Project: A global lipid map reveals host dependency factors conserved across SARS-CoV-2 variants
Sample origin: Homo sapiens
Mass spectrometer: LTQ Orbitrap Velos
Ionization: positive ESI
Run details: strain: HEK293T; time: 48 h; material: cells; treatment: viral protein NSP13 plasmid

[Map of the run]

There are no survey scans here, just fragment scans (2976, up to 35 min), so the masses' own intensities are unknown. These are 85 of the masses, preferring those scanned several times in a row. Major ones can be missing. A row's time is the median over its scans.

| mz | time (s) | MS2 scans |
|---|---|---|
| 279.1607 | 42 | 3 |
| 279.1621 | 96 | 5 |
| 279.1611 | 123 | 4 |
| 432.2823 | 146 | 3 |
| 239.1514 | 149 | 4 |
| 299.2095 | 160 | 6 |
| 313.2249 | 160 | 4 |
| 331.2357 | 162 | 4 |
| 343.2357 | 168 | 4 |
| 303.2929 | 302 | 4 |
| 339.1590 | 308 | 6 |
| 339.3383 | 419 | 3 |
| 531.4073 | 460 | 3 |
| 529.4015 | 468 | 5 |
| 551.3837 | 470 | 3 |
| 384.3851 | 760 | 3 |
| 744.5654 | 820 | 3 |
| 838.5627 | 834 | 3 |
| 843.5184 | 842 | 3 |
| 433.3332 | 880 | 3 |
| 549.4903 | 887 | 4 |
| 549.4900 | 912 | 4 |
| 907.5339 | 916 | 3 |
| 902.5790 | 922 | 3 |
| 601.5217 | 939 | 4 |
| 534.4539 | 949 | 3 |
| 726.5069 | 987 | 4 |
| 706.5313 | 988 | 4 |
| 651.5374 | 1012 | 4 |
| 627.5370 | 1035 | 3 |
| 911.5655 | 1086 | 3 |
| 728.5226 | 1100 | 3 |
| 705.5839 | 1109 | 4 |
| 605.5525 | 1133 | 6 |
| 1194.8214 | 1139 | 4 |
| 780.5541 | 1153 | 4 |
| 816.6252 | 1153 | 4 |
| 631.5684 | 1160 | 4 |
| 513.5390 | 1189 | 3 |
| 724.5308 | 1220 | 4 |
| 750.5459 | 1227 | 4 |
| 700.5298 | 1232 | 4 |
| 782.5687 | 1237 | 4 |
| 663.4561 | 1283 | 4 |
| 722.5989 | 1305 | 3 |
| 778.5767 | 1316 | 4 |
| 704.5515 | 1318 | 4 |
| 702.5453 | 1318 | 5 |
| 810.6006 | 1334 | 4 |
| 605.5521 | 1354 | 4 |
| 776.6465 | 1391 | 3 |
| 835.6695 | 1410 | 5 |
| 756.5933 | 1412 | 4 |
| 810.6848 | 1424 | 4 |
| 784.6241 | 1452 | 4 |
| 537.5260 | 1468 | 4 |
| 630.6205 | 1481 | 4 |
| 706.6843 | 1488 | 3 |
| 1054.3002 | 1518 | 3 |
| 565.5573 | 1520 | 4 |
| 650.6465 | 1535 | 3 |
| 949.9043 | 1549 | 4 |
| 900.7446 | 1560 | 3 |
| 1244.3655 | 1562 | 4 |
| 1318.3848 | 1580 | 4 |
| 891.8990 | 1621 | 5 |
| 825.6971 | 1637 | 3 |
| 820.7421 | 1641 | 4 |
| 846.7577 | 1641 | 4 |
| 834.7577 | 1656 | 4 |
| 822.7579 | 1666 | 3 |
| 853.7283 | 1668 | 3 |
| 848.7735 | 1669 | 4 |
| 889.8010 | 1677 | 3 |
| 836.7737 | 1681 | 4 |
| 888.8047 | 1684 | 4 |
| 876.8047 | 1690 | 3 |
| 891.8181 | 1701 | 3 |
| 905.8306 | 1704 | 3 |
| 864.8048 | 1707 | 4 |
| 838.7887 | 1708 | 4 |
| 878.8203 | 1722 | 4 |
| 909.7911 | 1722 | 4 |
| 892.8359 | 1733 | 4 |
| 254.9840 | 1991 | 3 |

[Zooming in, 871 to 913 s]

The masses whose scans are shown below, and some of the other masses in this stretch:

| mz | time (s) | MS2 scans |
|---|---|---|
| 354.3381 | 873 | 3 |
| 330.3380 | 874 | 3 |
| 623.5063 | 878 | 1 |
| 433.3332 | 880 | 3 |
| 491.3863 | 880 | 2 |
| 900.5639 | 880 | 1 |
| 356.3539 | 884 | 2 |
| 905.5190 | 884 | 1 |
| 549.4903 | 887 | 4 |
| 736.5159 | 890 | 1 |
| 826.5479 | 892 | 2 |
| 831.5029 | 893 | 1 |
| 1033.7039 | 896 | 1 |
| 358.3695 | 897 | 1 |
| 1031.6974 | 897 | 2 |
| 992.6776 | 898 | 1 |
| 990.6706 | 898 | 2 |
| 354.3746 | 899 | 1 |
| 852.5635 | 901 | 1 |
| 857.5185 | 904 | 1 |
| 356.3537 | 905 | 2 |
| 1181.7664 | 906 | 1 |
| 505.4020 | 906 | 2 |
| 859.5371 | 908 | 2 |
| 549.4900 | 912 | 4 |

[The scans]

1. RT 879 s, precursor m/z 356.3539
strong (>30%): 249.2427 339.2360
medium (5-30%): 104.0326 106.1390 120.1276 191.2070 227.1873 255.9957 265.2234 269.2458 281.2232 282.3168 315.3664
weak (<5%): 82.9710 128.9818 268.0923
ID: Tentative composition C22H46NO2+.

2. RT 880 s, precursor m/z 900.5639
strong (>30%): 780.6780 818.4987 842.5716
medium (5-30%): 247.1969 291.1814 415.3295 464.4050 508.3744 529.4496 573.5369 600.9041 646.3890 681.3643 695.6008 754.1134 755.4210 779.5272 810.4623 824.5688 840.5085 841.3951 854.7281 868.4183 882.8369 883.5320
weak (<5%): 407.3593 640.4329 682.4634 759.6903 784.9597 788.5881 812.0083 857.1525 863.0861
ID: Tentative composition C47H83NO13P+. A better scan would help confirm this. Estimated probability 0.73.
Annotated peaks: 291.1814 C14H27O6+; 529.4496 C31H61O6+; 681.3643 C32H58O13P+; 695.6008 C46H79O4+; 779.5272 C44H76O9P+; 818.4987 C45H73NO10P+; 840.5085 C44H75NO12P+ loss of C3H8O; 842.5716 C46H83O11P+•

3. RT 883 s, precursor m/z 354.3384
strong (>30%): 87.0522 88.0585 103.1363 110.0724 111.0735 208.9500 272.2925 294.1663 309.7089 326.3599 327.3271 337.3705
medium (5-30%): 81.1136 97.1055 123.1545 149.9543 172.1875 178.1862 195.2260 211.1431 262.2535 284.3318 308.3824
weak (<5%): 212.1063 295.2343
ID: Tentative composition C22H44NO2+. Much of the strong signal is not assigned to this ion.

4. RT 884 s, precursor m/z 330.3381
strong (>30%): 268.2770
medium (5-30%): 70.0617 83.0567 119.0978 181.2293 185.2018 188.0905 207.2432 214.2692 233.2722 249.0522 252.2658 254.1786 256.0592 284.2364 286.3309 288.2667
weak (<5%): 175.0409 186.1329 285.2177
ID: Likely formula C20H40O2 ([M+NH4]+, ion C20H44NO2+). Much of the strong signal is not assigned to this ion.

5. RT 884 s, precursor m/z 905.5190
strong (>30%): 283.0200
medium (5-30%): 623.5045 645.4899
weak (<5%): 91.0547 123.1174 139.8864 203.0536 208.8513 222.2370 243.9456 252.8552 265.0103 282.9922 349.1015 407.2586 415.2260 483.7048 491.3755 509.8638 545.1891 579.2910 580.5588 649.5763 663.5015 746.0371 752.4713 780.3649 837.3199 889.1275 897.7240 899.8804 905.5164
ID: [M+Na]+ of PI 38:6, C47H79O13P. Estimated probability 0.96.
Annotated peaks: 283.0200 C6H13NaO9P+; 905.5164 C47H79NaO13P+ precursor

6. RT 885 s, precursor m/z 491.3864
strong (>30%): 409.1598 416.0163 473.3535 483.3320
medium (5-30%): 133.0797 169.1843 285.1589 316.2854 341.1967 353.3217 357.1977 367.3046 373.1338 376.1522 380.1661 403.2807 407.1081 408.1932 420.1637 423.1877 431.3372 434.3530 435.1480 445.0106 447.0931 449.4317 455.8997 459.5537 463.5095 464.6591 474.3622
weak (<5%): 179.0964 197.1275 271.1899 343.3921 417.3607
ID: Tentative composition C29H51N2O4+. Much of the strong signal is not assigned to this ion.

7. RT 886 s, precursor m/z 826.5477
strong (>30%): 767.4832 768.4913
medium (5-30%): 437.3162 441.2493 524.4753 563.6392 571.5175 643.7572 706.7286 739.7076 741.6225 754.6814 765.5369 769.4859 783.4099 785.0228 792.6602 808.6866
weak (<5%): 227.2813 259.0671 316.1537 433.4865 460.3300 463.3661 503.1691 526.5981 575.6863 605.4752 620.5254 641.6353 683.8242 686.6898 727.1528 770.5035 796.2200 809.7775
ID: Tentative composition C41H81NO13P+. Another ion of the same compound would help confirm this. Much of the strong signal is not assigned to this ion.

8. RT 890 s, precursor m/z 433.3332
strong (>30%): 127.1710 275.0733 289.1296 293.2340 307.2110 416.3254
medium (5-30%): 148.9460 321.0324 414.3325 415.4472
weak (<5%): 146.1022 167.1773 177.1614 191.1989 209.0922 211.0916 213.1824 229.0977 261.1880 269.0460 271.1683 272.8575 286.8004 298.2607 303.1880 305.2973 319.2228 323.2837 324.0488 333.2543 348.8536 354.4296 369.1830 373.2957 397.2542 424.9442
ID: Ion formula C27H45O4+; adduct and structure open. A better scan would help confirm this. Much of the strong signal is not assigned to this ion.

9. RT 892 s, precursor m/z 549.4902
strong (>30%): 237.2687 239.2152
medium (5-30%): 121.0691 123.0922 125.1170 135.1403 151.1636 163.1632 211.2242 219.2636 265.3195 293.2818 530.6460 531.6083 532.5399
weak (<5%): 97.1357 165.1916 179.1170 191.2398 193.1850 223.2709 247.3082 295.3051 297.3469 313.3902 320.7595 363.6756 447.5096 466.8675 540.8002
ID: Ion formula C35H65O4+; adduct and structure open. A better scan would help confirm this. Much of the strong signal is not assigned to this ion.

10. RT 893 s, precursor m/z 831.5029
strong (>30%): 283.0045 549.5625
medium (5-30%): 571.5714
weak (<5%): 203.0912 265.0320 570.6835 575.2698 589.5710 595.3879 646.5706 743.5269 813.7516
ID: Tentative composition C41H77NaO13P+. A better scan would help confirm this.

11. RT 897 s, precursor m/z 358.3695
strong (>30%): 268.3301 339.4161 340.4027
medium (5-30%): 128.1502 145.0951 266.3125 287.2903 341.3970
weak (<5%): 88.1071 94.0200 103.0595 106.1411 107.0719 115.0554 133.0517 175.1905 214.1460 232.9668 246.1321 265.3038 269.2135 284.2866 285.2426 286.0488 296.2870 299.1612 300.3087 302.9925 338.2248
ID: Tentative composition C22H48NO2+. Much of the strong signal is not assigned to this ion.

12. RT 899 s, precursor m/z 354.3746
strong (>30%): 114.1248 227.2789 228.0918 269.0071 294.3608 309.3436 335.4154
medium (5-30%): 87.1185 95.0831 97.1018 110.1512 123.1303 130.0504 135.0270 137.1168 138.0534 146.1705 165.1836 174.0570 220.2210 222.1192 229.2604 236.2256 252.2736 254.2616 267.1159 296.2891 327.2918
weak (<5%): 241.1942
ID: Tentative composition C23H48NO+. A better scan would help confirm this. Much of the strong signal is not assigned to this ion.

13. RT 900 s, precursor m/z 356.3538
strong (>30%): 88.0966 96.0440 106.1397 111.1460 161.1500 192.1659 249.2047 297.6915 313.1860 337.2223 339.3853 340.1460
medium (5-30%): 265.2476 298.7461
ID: Tentative composition C22H46NO2+. Much of the strong signal is not assigned to this ion.

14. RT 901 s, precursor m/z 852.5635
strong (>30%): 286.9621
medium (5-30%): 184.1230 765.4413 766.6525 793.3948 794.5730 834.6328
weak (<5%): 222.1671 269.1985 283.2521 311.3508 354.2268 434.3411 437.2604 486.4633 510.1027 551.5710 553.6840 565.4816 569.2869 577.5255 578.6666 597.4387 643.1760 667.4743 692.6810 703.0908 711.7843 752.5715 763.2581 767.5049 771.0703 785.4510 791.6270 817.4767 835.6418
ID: Tentative composition C43H83NO13P+. Another ion of the same compound would help confirm this.

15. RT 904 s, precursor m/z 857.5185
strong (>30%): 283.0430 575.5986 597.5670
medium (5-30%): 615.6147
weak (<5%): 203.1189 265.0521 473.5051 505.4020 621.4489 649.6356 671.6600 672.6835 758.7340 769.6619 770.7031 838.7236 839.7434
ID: A weak lead: PI 34:2, C43H79O13P, [M+Na]+. A better scan would help confirm this. Estimated probability 0.67.

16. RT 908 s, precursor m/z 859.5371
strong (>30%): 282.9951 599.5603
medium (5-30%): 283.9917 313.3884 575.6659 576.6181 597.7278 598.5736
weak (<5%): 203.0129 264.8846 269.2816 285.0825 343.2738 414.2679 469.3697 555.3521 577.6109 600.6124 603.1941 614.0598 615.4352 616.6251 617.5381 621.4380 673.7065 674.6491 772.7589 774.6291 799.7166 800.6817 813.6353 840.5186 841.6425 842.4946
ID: Tentative composition C45H80O13P+. A better scan would help confirm this.

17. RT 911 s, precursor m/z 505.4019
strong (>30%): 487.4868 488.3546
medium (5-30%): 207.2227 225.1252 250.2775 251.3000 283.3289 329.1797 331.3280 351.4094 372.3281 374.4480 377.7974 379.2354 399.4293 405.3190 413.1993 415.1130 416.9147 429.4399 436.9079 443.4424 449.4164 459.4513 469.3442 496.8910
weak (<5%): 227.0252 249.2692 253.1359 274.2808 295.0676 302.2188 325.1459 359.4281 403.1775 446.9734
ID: Tentative composition C30H53N2O4+. A better scan would help confirm this. Much of the strong signal is not assigned to this ion.

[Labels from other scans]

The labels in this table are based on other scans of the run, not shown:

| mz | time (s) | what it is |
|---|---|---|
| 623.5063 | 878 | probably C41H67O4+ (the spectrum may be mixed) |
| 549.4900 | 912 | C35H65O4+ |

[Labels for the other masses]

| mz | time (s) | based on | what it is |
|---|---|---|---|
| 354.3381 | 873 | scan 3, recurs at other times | tentatively C22H44NO2+ (the spectrum may be mixed) (perhaps background, or a peak's tail) |
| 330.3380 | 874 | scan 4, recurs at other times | probably C20H40O2 [M+NH4]+ (the spectrum may be mixed) (perhaps background, or a peak's tail) |
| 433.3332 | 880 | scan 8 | probably C27H45O4+ (the spectrum may be mixed) |
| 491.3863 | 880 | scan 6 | tentatively C29H51N2O4+ (the spectrum may be mixed) |
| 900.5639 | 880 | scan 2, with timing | probably [M+NH4]+ of the molecule that gives 905.5190 (PI 38:6) |
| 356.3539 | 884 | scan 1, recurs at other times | tentatively C22H46NO2+ (perhaps background, or a peak's tail) |
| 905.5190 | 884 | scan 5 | PI 38:6, C47H79O13P [M+Na]+ |
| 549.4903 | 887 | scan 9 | probably C35H65O4+ (the spectrum may be mixed) |
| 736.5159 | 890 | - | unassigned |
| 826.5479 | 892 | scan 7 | tentatively C41H81NO13P+ (the spectrum may be mixed) |
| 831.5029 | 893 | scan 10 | tentatively C41H77NaO13P+ |
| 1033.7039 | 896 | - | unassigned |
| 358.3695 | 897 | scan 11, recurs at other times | tentatively C22H48NO2+ (the spectrum may be mixed) (perhaps background, or a peak's tail) |
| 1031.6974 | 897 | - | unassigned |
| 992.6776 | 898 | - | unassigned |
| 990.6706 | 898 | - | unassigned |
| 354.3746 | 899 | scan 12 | tentatively C23H48NO+ (the spectrum may be mixed) |
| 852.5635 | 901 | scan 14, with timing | probably [M+NH4]+ of the molecule that gives 857.5185 (tentatively PI 34:2) |
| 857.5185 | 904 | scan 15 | tentatively PI 34:2, C43H79O13P [M+Na]+ |
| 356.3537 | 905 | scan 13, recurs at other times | tentatively C22H46NO2+ (the spectrum may be mixed) (perhaps background, or a peak's tail) |
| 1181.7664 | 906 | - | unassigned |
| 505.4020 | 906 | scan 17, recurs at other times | tentatively C30H53N2O4+ (the spectrum may be mixed) (perhaps background, or a peak's tail) |
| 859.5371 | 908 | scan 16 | tentatively C45H80O13P+ |

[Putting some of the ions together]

- At 884 s, 2 masses probably come from one molecule, PI 38:6 (C47H79O13P): 905.5190 [M+Na]+ and 900.5639 [M+NH4]+.
- At 904 s, 2 masses probably come from one molecule, tentatively PI 34:2 (C43H79O13P): 857.5185 [M+Na]+ and 852.5635 [M+NH4]+.